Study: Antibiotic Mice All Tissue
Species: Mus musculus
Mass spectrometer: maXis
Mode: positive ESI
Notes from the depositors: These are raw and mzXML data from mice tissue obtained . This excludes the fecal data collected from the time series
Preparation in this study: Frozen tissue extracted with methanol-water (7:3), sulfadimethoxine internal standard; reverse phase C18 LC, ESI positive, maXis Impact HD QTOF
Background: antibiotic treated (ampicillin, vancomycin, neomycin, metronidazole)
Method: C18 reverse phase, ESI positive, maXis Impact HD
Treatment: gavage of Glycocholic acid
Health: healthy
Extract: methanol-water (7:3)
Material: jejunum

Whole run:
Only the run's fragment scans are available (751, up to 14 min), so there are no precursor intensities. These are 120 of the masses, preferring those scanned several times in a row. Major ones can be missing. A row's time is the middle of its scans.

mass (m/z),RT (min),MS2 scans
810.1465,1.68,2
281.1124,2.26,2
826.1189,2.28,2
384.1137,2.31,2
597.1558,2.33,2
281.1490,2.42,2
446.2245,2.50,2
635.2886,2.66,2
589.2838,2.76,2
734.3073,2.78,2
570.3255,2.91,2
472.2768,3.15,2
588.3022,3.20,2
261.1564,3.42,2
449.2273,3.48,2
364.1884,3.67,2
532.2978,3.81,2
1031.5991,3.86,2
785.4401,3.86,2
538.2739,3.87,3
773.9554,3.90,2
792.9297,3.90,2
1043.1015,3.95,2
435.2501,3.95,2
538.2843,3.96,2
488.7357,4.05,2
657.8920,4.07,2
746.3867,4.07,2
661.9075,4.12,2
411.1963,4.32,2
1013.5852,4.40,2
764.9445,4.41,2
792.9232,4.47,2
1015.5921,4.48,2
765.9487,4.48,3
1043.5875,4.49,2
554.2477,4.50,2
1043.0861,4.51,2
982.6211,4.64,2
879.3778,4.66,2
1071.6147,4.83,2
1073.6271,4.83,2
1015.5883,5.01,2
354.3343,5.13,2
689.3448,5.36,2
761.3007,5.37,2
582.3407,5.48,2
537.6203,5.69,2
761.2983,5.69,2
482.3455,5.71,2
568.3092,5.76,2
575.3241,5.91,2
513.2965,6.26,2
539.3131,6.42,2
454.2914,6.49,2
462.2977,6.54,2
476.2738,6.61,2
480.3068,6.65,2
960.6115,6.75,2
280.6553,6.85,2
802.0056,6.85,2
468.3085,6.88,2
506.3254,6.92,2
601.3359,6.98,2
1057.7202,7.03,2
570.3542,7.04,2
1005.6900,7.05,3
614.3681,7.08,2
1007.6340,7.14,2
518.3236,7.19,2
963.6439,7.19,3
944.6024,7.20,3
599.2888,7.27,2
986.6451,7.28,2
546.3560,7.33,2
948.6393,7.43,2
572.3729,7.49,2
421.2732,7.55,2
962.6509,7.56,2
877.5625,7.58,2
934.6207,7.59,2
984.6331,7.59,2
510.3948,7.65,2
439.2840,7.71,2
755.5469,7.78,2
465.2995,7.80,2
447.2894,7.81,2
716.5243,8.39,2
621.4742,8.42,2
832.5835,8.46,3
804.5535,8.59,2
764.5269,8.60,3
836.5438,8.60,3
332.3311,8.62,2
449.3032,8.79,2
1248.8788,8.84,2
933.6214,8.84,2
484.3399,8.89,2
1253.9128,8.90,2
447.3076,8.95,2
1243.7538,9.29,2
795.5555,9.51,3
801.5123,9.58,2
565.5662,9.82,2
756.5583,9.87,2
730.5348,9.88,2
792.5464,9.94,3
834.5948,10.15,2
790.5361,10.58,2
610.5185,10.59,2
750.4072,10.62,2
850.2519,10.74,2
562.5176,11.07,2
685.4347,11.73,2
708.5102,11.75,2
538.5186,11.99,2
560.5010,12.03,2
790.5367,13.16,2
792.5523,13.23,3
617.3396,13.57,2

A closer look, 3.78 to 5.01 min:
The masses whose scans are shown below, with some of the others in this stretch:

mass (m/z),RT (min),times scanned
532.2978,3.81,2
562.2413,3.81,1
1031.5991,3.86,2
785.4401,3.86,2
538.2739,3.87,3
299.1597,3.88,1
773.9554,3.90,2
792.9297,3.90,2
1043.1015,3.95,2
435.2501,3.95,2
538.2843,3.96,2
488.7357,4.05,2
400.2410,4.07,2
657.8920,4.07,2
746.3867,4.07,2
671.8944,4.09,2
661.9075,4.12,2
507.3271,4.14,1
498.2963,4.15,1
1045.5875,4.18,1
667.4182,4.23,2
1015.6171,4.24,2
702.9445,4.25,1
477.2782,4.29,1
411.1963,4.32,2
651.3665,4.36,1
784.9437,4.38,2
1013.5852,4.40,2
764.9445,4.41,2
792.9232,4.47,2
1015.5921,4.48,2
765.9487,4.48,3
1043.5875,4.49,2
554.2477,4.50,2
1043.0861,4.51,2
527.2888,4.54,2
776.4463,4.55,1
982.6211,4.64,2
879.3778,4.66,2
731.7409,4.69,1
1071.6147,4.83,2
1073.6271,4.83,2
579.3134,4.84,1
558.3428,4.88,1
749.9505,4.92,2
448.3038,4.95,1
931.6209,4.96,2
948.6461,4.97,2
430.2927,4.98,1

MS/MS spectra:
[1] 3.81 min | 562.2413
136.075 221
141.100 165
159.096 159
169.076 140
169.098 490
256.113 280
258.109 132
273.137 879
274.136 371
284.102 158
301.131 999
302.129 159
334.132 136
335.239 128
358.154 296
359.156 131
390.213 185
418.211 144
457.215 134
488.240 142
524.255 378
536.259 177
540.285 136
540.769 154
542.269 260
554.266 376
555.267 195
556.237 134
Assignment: Ion formula probably C28H32N7O6+.
Peak formulas, by exact mass: m/z 488.240 C26H30N7O3+ (loss of C2H2O3); m/z 457.215 C22H29N6O5+ (loss of C6H3NO); m/z 302.129 C19H16N3O+; m/z 169.098 C8H13N2O2+; m/z 169.076 C11H9N2+; m/z 136.075 C8H10NO+
Chance of each structure for C28H31N7O6 [M+H]+: NCC(=O)NC(Cc1c[nH]c2ccccc12)C(=O)NCC(=O)NC(Cc1c[nH]c2ccccc12)C(=O)NCC(=O)O (8%); NC(Cc1ccc(O)cc1)C(=O)NC(Cc1cnc[nH]1)C(=O)NC(Cc1c[nH]c2ccccc12)C(=O)NCC(=O)O (in silico) (4%); something else (88%)

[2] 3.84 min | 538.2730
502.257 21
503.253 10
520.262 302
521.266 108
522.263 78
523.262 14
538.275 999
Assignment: Ion C28H34F2N7O2+; neutral C28H33F2N7O2, RDBE 15; structure open.
Peak formulas, by exact mass: m/z 538.275 C28H34F2N7O2+ precursor; m/z 520.262 C28H32F2N7O+ (loss of H2O); m/z 502.257 C28H30F2N7+ (loss of 2 H2O)

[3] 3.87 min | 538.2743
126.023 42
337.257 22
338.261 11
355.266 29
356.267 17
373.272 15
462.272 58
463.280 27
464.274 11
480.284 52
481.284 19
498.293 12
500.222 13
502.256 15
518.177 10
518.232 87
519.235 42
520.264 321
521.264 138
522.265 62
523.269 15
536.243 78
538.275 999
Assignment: Likely formula C26H45NO7S ([M+Na]+, ion C26H45NNaO7S+). This scan alone may not settle the call.
Peak formulas, by exact mass: m/z 538.275 C26H45NNaO7S+ precursor; m/z 520.264 C26H43NNaO6S+ (loss of H2O); m/z 463.280 C25H44NaO4S+ (loss of CHNO3); m/z 462.272 C26H40NO4S+; m/z 126.023 C2H8NO3S+
Chance of each structure for C26H45NO7S [M+Na]+: taurohyocholic acid, CC(CCC(=O)NCCS(=O)(=O)O)C1CCC2C3C(O)C(O)C4CC(O)CCC4(C)C3CCC12C (7%); CC(CCC(=O)NCCS(=O)(=O)O)C1CCC2C3(O)CCC4CC(O)CCC4(C)C3CC(O)C12C (4%); something else (89%)

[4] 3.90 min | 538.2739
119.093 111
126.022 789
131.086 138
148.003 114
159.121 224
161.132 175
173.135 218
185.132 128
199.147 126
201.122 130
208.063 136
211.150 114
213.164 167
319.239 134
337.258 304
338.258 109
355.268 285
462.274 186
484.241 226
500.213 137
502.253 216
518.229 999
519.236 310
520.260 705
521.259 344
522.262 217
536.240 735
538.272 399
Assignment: Ion formula probably C26H45NNaO7S+. This scan alone may not settle the call.
Peak formulas, by exact mass: m/z 521.259 C26H42NaO7S+ (loss of NH3); m/z 355.268 C21H39O2S+ (loss of C5H6NNaO5); m/z 213.164 C16H21+; m/z 208.063 C7H14NO4S+; m/z 173.135 C10H21S+; m/z 159.121 C9H19S+; m/z 131.086 C10H11+; m/z 126.022 C2H8NO3S+

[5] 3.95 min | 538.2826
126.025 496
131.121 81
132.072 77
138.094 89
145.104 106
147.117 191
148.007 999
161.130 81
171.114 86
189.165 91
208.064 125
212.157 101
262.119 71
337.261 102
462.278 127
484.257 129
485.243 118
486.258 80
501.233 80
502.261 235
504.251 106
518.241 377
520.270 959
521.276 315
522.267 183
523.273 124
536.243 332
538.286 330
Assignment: Likely formula C26H45NO7S ([M+Na]+, ion C26H45NNaO7S+).
Peak formulas, by exact mass: m/z 538.286 C26H45NNaO7S+ precursor; m/z 520.270 C26H43NNaO6S+ (loss of H2O); m/z 208.064 C7H14NO4S+; m/z 189.165 C14H21+; m/z 148.007 C4H6NO3S+; m/z 147.117 C11H15+; m/z 145.104 C8H17S+
Chance of each structure for C26H45NO7S [M+Na]+: taurohyocholic acid, CC(CCC(=O)NCCS(=O)(=O)O)C1CCC2C3C(O)C(O)C4CC(O)CCC4(C)C3CCC12C (10%); CC(CCC(=O)NCCS(=O)(=O)O)C1CCC2C3C(O)CC4CC(O)CCC4(C)C3(O)CCC12C (5%); CC(CCC(=O)NCCS(=O)(=O)O)C1CCC2C3C(O)CC4CC(O)CCC4(C)C3C(O)CC12C (3%); something else (82%)

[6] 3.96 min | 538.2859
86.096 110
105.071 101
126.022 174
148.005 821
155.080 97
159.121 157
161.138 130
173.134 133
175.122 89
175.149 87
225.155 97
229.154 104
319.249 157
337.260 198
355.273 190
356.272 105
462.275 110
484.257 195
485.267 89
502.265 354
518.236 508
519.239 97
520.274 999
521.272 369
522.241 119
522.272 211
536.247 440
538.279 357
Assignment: Likely formula C26H45NO7S ([M+Na]+, ion C26H45NNaO7S+). Likely class: Steroids and steroid derivatives. This scan alone may not settle the call.
Peak formulas, by exact mass: m/z 538.279 C26H45NNaO7S+ precursor; m/z 520.274 C26H43NNaO6S+ (loss of H2O); m/z 337.260 C17H37O6+; m/z 229.154 C14H22NaO+; m/z 159.121 C9H19S+; m/z 126.022 C2H8NO3S+; m/z 86.096 C5H12N+
Chance of each structure for C26H45NO7S [M+Na]+: taurohyocholic acid, CC(CCC(=O)NCCS(=O)(=O)O)C1CCC2C3C(O)C(O)C4CC(O)CCC4(C)C3CCC12C (7%); CC(CCC(=O)NCCS(=O)(=O)O)C1CCC2C3(O)CCC4CC(O)CCC4(C)C3CC(O)C12C (4%); something else (89%)

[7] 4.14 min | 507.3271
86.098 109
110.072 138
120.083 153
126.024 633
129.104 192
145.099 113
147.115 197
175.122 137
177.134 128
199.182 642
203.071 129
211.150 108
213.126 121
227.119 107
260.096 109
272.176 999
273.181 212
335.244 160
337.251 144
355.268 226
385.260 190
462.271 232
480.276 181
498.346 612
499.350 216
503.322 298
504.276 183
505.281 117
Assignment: Neutral losses: C2H7N to 462.271. Low-mass fragments fit 129.104 C6H13N2O+.

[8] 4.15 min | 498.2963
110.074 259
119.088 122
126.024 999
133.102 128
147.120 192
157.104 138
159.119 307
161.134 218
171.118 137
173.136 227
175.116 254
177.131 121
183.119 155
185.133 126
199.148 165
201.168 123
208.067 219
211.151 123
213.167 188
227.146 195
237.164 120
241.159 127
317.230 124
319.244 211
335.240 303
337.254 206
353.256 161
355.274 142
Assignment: Formula candidates: C25H44N3O5S+ 0.09.

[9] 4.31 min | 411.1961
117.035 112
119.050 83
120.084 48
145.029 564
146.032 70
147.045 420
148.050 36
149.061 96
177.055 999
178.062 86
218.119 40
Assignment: [M+H]+ of C23H26N2O5, probably COc1cc(C=CC(=O)NCCCCNC(=O)C=Cc2ccc(O)cc2)ccc1O. Likely class: Cinnamic acids and derivatives. This scan alone may not settle the call.
Peak formulas, by exact mass: m/z 177.055 C10H9O3+ feruloyl acylium; m/z 149.061 C9H9O2+; m/z 147.045 C9H7O2+ coumaroyl acylium; m/z 145.029 C9H5O2+; m/z 119.050 C8H7O+; m/z 117.035 C8H5O+
Chance of each structure for C23H26N2O5 [M+H]+: COc1cc(C=CC(=O)NCCCCNC(=O)C=Cc2ccc(O)cc2)ccc1O (70%); something else (30%)

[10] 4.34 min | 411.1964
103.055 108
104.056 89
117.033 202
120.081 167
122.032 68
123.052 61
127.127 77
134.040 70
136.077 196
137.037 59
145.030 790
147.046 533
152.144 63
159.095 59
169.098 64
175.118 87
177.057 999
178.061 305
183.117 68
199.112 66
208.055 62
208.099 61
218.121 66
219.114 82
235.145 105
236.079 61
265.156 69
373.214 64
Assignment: [M+H]+ of C23H26N2O5, probably COc1cc(C=CC(=O)NCCCCNC(=O)C=Cc2ccc(O)cc2)ccc1O. This scan alone may not settle the call.
Peak formulas, by exact mass: m/z 235.145 C13H19N2O2+ (loss of C10H8O3); m/z 219.114 C12H15N2O2+ (loss of C11H12O3); m/z 199.112 C14H15O+; m/z 183.117 C14H15+; m/z 169.098 C8H13N2O2+; m/z 152.144 C10H18N+; m/z 147.046 C9H7O2+ coumaroyl acylium; m/z 136.077 C8H10NO+; m/z 120.081 C8H10N+; m/z 117.033 C8H5O+; m/z 103.055 C8H7+
Chance of each structure for C23H26N2O5 [M+H]+: COc1cc(C=CC(=O)NCCCCNC(=O)C=Cc2ccc(O)cc2)ccc1O (72%); something else (28%)

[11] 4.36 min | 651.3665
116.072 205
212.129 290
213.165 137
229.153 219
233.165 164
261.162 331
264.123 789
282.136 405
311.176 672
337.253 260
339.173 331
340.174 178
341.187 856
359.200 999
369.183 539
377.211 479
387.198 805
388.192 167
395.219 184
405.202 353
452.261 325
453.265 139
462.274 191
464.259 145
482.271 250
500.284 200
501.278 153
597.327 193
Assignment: Likely formula C32H50N4O10 ([M+H]+, ion C32H51N4O10+). This scan alone may not settle the call.
Peak formulas, by exact mass: m/z 597.327 C32H45N4O7+ (loss of 3 H2O); m/z 500.284 C25H42NO9+ (loss of C7H9N3O); m/z 462.274 C22H40NO9+ (loss of C10H11N3O); m/z 377.211 C20H29N2O5+; m/z 337.253 C24H33O+; m/z 264.123 C14H18NO4+; m/z 233.165 C14H21N2O+; m/z 229.153 C11H21N2O3+; m/z 213.165 C16H21+; m/z 212.129 C11H18NO3+; m/z 116.072 C5H10NO2+
Chance of each structure for C32H50N4O10 [M+H]+: CC(C)CC(NC(=O)C(Cc1ccccc1)NCC(=O)C(O)C(O)C(O)CO)C(=O)NC(CC(C)C)C(=O)N1CCCC1C(=O)O (in silico) (13%); something else (87%)

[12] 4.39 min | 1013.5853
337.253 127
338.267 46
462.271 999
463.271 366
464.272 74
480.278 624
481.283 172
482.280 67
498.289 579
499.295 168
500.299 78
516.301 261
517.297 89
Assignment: Ion formula probably C52H89N2O13S2+. Another ion of the same compound would help confirm this.
Peak formulas, by exact mass: m/z 338.267 C20H36NO3+

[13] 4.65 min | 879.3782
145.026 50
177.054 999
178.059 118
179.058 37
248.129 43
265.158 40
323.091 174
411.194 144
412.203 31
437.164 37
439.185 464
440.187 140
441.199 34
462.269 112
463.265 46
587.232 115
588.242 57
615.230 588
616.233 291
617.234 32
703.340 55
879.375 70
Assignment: Likely formula C48H54N4O12 ([M+H]+, ion C48H55N4O12+).
Peak formulas, by exact mass: m/z 879.375 C48H55N4O12+ precursor; m/z 265.158 C19H21O+; m/z 248.129 C14H18NO3+; m/z 177.054 C10H9O3+; m/z 145.026 C4H5N2O4+

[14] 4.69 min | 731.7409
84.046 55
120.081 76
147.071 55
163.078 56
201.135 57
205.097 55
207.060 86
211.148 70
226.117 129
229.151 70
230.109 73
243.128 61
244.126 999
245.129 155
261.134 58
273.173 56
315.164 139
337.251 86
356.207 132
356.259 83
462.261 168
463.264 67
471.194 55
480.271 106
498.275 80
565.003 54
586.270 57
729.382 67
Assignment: Formula candidates: C48H95N2O2+ 0.38. Low-mass fragments fit 84.046 C4H6NO+.

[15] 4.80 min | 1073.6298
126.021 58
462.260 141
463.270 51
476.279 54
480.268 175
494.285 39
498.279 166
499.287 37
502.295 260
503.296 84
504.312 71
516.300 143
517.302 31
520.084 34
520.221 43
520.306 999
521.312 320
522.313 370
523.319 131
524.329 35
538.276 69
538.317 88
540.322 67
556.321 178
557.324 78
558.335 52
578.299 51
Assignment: Ion formula probably C50H97N4O16S2+. Another ion of the same compound would help confirm this. Much of the strong signal is not assigned to this ion.

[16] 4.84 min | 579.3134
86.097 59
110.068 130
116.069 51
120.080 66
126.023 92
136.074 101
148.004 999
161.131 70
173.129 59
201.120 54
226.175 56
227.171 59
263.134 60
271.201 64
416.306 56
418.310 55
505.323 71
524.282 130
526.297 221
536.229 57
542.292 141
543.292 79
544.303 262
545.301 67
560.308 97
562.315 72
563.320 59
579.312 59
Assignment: Low-mass fragments fit 116.069 C5H10NO2+, 86.097 C5H12N+.

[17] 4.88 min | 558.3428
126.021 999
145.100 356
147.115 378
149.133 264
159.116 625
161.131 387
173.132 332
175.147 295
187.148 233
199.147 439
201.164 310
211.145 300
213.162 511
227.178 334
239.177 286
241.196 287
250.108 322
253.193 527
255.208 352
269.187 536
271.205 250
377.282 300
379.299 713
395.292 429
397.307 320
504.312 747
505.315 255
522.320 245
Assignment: Likely formula C29H51NO7S ([M+H]+, ion C29H52NO7S+).
Peak formulas, by exact mass: m/z 522.320 C29H48NO5S+ (loss of 2 H2O); m/z 504.312 C29H46NO4S+ (loss of 3 H2O); m/z 397.307 C27H41O2+; m/z 395.292 C27H39O2+; m/z 377.282 C27H37O+; m/z 271.205 C19H27O+; m/z 269.187 C19H25O+; m/z 255.208 C19H27+; m/z 253.193 C19H25+; m/z 250.108 C13H16NO4+; m/z 239.177 C18H23+; m/z 227.178 C17H23+; m/z 213.162 C16H21+; m/z 201.164 C15H21+; m/z 199.147 C15H19+; m/z 187.148 C14H19+; m/z 175.147 C13H19+; m/z 173.132 C13H17+; m/z 161.131 C12H17+; m/z 159.116 C12H15+; m/z 149.133 C11H17+; m/z 147.115 C11H15+; m/z 145.100 C11H13+; m/z 126.021 C2H8NO3S+
Chance of each structure for C29H51NO7S [M+H]+: CC(CCCC(C)C1CCC2C3C(O)CC4CC(O)CC(O)C4(C)C3CCC12C)C(=O)NCCS(=O)(=O)O (8%); CC(CCCC(C)C1CCC2C3C(O)CC4CC(O)CCC4(C)C3CC(O)C12C)C(=O)NCCS(=O)(=O)O (4%); something else (88%)

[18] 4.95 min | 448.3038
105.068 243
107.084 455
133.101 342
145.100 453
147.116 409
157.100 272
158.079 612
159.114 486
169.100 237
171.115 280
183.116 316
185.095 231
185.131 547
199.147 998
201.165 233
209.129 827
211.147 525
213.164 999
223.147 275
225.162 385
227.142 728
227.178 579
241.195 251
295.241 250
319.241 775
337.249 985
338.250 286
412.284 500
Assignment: The ion is C26H42NO5+. Likely class: Steroids and steroid derivatives.
Peak formulas, by exact mass: m/z 412.284 C26H38NO3+ (loss of 2 H2O); m/z 337.249 C24H33O+; m/z 319.241 C24H31+; m/z 295.241 C22H31+ (loss of C4H11NO5); m/z 241.195 C18H25+; m/z 227.178 C17H23+; m/z 227.142 C16H19O+; m/z 225.162 C17H21+; m/z 223.147 C17H19+; m/z 213.164 C16H21+; m/z 211.147 C16H19+; m/z 201.165 C15H21+; m/z 199.147 C15H19+; m/z 185.131 C14H17+; m/z 185.095 C13H13O+; m/z 183.116 C14H15+; m/z 171.115 C13H15+; m/z 169.100 C13H13+; m/z 157.100 C12H13+; m/z 147.116 C11H15+; m/z 145.100 C11H13+; m/z 133.101 C10H13+; m/z 107.084 C8H11+; m/z 105.068 C8H9+

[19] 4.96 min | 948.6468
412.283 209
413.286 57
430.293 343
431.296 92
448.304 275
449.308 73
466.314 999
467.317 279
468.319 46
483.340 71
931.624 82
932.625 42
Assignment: [2M+NH4]+ of C26H43NO6; best candidate, uncertain: glycocholic acid, CC(CCC(=O)NCC(=O)O)C1CCC2C3C(O)CC4CC(O)CCC4(C)C3CC(O)C12C. Another ion of the same compound would help confirm this.
Peak formulas, by exact mass: m/z 932.625 C51H86N3O12+ (loss of CH4); m/z 931.624 C52H87N2O12+ (loss of NH3)

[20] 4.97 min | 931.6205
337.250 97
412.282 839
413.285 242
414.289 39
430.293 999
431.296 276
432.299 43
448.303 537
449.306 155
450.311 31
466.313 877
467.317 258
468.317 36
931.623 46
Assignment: Elutes with scan 19, and together they fit one molecule, C26H43NO6, as [2M+NH4]+ there and [2M+H]+ here. That would make the ion C52H87N2O12+.
Peak formulas, by exact mass: m/z 931.623 C52H87N2O12+ precursor; m/z 430.293 C26H40NO4+; m/z 412.282 C26H38NO3+

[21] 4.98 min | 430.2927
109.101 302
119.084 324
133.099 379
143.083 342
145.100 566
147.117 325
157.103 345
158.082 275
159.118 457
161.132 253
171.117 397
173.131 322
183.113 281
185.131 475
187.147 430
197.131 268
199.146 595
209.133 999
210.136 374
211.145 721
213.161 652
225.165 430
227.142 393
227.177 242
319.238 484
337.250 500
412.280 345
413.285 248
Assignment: Comes out with scan 19, and the two masses fit one molecule, C26H43NO6, as [2M+NH4]+ there and [M+H-2H2O]+ here. So this ion is probably C26H40NO4+.
Peak formulas, by exact mass: m/z 412.280 C26H38NO3+ (loss of H2O); m/z 337.250 C24H33O+ (loss of C2H7NO3); m/z 227.177 C17H23+; m/z 227.142 C16H19O+; m/z 225.165 C17H21+; m/z 213.161 C16H21+; m/z 209.133 C16H17+; m/z 199.146 C15H19+; m/z 197.131 C15H17+; m/z 187.147 C14H19+; m/z 185.131 C14H17+; m/z 173.131 C13H17+; m/z 171.117 C13H15+; m/z 161.132 C12H17+; m/z 159.118 C12H15+; m/z 158.082 C7H12NO3+; m/z 157.103 C12H13+; m/z 147.117 C11H15+; m/z 145.100 C11H13+; m/z 119.084 C9H11+; m/z 109.101 C8H13+

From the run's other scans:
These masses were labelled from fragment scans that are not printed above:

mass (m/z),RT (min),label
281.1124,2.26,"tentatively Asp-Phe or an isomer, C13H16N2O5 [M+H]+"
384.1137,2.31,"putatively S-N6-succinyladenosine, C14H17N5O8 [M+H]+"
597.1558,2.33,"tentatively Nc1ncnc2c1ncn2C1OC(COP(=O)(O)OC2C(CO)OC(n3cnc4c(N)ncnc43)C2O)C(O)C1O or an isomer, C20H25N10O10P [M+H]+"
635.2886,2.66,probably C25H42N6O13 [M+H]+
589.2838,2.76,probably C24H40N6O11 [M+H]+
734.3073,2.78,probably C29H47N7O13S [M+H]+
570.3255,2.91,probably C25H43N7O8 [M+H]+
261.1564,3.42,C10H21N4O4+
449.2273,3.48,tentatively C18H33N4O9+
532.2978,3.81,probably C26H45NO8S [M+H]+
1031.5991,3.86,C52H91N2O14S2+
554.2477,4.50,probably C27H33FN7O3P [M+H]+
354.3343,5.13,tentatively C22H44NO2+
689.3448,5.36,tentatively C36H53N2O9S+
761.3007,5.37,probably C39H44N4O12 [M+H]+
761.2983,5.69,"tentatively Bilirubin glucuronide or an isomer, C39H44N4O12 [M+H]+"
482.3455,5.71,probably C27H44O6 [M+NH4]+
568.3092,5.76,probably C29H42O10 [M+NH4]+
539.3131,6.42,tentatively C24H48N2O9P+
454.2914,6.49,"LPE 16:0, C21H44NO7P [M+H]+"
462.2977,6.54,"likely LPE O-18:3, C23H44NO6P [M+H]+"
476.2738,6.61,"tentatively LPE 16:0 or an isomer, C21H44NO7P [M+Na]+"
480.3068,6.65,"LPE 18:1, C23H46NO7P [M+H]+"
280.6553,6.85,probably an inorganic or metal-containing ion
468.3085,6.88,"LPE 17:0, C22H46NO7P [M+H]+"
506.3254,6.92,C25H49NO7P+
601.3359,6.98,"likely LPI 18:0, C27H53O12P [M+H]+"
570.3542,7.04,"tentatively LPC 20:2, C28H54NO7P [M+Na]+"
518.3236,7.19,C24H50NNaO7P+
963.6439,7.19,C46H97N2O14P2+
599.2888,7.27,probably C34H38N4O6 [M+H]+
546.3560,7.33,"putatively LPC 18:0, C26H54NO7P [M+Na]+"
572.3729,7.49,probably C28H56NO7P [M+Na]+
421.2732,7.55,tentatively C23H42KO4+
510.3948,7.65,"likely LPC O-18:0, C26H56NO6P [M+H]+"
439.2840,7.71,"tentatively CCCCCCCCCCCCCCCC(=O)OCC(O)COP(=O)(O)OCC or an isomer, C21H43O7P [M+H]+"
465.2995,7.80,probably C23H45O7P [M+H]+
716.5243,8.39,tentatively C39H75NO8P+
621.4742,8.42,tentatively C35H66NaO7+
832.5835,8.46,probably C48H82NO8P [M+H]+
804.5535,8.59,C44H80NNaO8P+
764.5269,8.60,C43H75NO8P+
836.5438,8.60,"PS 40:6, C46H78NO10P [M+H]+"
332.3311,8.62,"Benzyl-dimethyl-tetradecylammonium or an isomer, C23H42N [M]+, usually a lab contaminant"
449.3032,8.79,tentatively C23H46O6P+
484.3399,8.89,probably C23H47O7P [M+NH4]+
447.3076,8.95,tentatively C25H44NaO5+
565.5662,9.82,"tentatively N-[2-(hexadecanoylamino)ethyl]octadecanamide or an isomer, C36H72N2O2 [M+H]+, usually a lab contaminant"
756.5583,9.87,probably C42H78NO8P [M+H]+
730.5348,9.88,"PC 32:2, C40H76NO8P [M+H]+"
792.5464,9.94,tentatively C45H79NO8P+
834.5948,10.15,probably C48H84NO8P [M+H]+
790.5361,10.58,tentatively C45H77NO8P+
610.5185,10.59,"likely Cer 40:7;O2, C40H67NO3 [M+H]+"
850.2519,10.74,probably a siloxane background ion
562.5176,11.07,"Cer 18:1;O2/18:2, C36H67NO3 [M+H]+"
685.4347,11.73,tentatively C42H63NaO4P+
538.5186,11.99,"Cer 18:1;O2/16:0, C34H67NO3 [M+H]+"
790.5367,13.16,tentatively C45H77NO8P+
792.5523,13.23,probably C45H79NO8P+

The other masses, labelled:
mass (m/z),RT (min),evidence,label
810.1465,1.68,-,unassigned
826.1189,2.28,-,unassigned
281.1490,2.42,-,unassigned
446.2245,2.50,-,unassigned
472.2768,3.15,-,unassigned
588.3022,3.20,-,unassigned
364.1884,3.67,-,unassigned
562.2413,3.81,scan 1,tentatively C28H32N7O6+
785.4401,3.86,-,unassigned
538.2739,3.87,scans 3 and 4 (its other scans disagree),probably C26H45NO7S [M+Na]+
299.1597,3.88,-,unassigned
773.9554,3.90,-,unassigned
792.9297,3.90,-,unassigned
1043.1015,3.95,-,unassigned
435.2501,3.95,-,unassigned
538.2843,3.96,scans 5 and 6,probably C26H45NO7S [M+Na]+
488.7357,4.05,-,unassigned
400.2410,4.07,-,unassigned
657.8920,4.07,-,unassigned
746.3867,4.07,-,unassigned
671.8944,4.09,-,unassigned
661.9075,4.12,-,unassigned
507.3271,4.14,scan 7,unassigned
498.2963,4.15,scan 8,unassigned
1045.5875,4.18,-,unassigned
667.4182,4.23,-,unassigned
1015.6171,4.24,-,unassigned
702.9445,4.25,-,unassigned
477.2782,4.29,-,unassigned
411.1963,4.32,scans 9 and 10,"likely COc1cc(C=CC(=O)NCCCCNC(=O)C=Cc2ccc(O)cc2)ccc1O, C23H26N2O5 [M+H]+"
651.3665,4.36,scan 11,probably C32H50N4O10 [M+H]+
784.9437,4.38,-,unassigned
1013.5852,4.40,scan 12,tentatively C52H89N2O13S2+
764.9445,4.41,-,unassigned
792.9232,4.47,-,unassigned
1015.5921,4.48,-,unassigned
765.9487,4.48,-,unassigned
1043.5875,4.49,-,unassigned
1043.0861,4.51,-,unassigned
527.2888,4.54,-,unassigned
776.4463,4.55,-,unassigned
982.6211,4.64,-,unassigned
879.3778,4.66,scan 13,probably C48H54N4O12 [M+H]+
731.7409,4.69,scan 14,unassigned
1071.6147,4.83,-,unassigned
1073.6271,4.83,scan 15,tentatively C50H97N4O16S2+ (the spectrum may be mixed)
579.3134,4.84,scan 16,unassigned
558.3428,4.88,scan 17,probably C29H51NO7S [M+H]+
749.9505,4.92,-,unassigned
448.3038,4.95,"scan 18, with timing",probably [M+H-H2O]+ of the molecule that gives 948.6461 (tentatively glycocholic acid)
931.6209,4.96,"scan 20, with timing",probably [2M+H]+ of the molecule that gives 948.6461 (tentatively glycocholic acid)
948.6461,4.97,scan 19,"tentatively glycocholic acid, C26H43NO6 [2M+NH4]+"
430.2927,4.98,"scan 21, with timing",probably [M+H-2H2O]+ of the molecule that gives 948.6461 (tentatively glycocholic acid)
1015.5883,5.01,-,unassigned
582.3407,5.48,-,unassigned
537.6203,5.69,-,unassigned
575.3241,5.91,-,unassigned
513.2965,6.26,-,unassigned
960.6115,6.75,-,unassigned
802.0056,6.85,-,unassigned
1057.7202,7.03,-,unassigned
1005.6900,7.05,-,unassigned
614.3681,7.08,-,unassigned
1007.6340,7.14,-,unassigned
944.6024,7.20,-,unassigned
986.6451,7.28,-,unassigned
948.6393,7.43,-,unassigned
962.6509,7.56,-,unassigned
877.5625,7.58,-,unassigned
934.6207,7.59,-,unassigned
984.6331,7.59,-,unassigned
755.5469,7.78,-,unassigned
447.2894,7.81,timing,probably [M+H-H2O]+ of the molecule that gives 465.2995 (C23H45O7P)
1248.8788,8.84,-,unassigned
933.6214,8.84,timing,probably [2M+H]+ of the molecule that gives 484.3399 (C23H47O7P)
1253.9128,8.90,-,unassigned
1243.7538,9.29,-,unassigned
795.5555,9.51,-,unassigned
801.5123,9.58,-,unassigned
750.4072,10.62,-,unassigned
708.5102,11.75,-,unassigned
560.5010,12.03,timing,probably [M+Na]+ of the molecule that gives 538.5186 (Cer 18:1;O2/16:0)
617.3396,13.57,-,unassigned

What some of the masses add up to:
- At 4.97 min, 4 masses probably come from one molecule, tentatively glycocholic acid (C26H43NO6): 948.6461 [2M+NH4]+, 448.3038 [M+H-H2O]+, 430.2927 [M+H-2H2O]+ and 931.6209 [2M+H]+.
- At 7.80 min, 2 masses probably come from one molecule, C23H45O7P: 465.2995 [M+H]+ and 447.2894 [M+H-H2O]+.
- At 8.89 min, 2 masses probably come from one molecule, C23H47O7P: 484.3399 [M+NH4]+ and 933.6214 [2M+H]+.
- At 11.99 min, 2 masses probably come from one molecule, Cer 18:1;O2/16:0 (C34H67NO3): 538.5186 [M+H]+ and 560.5010 [M+Na]+.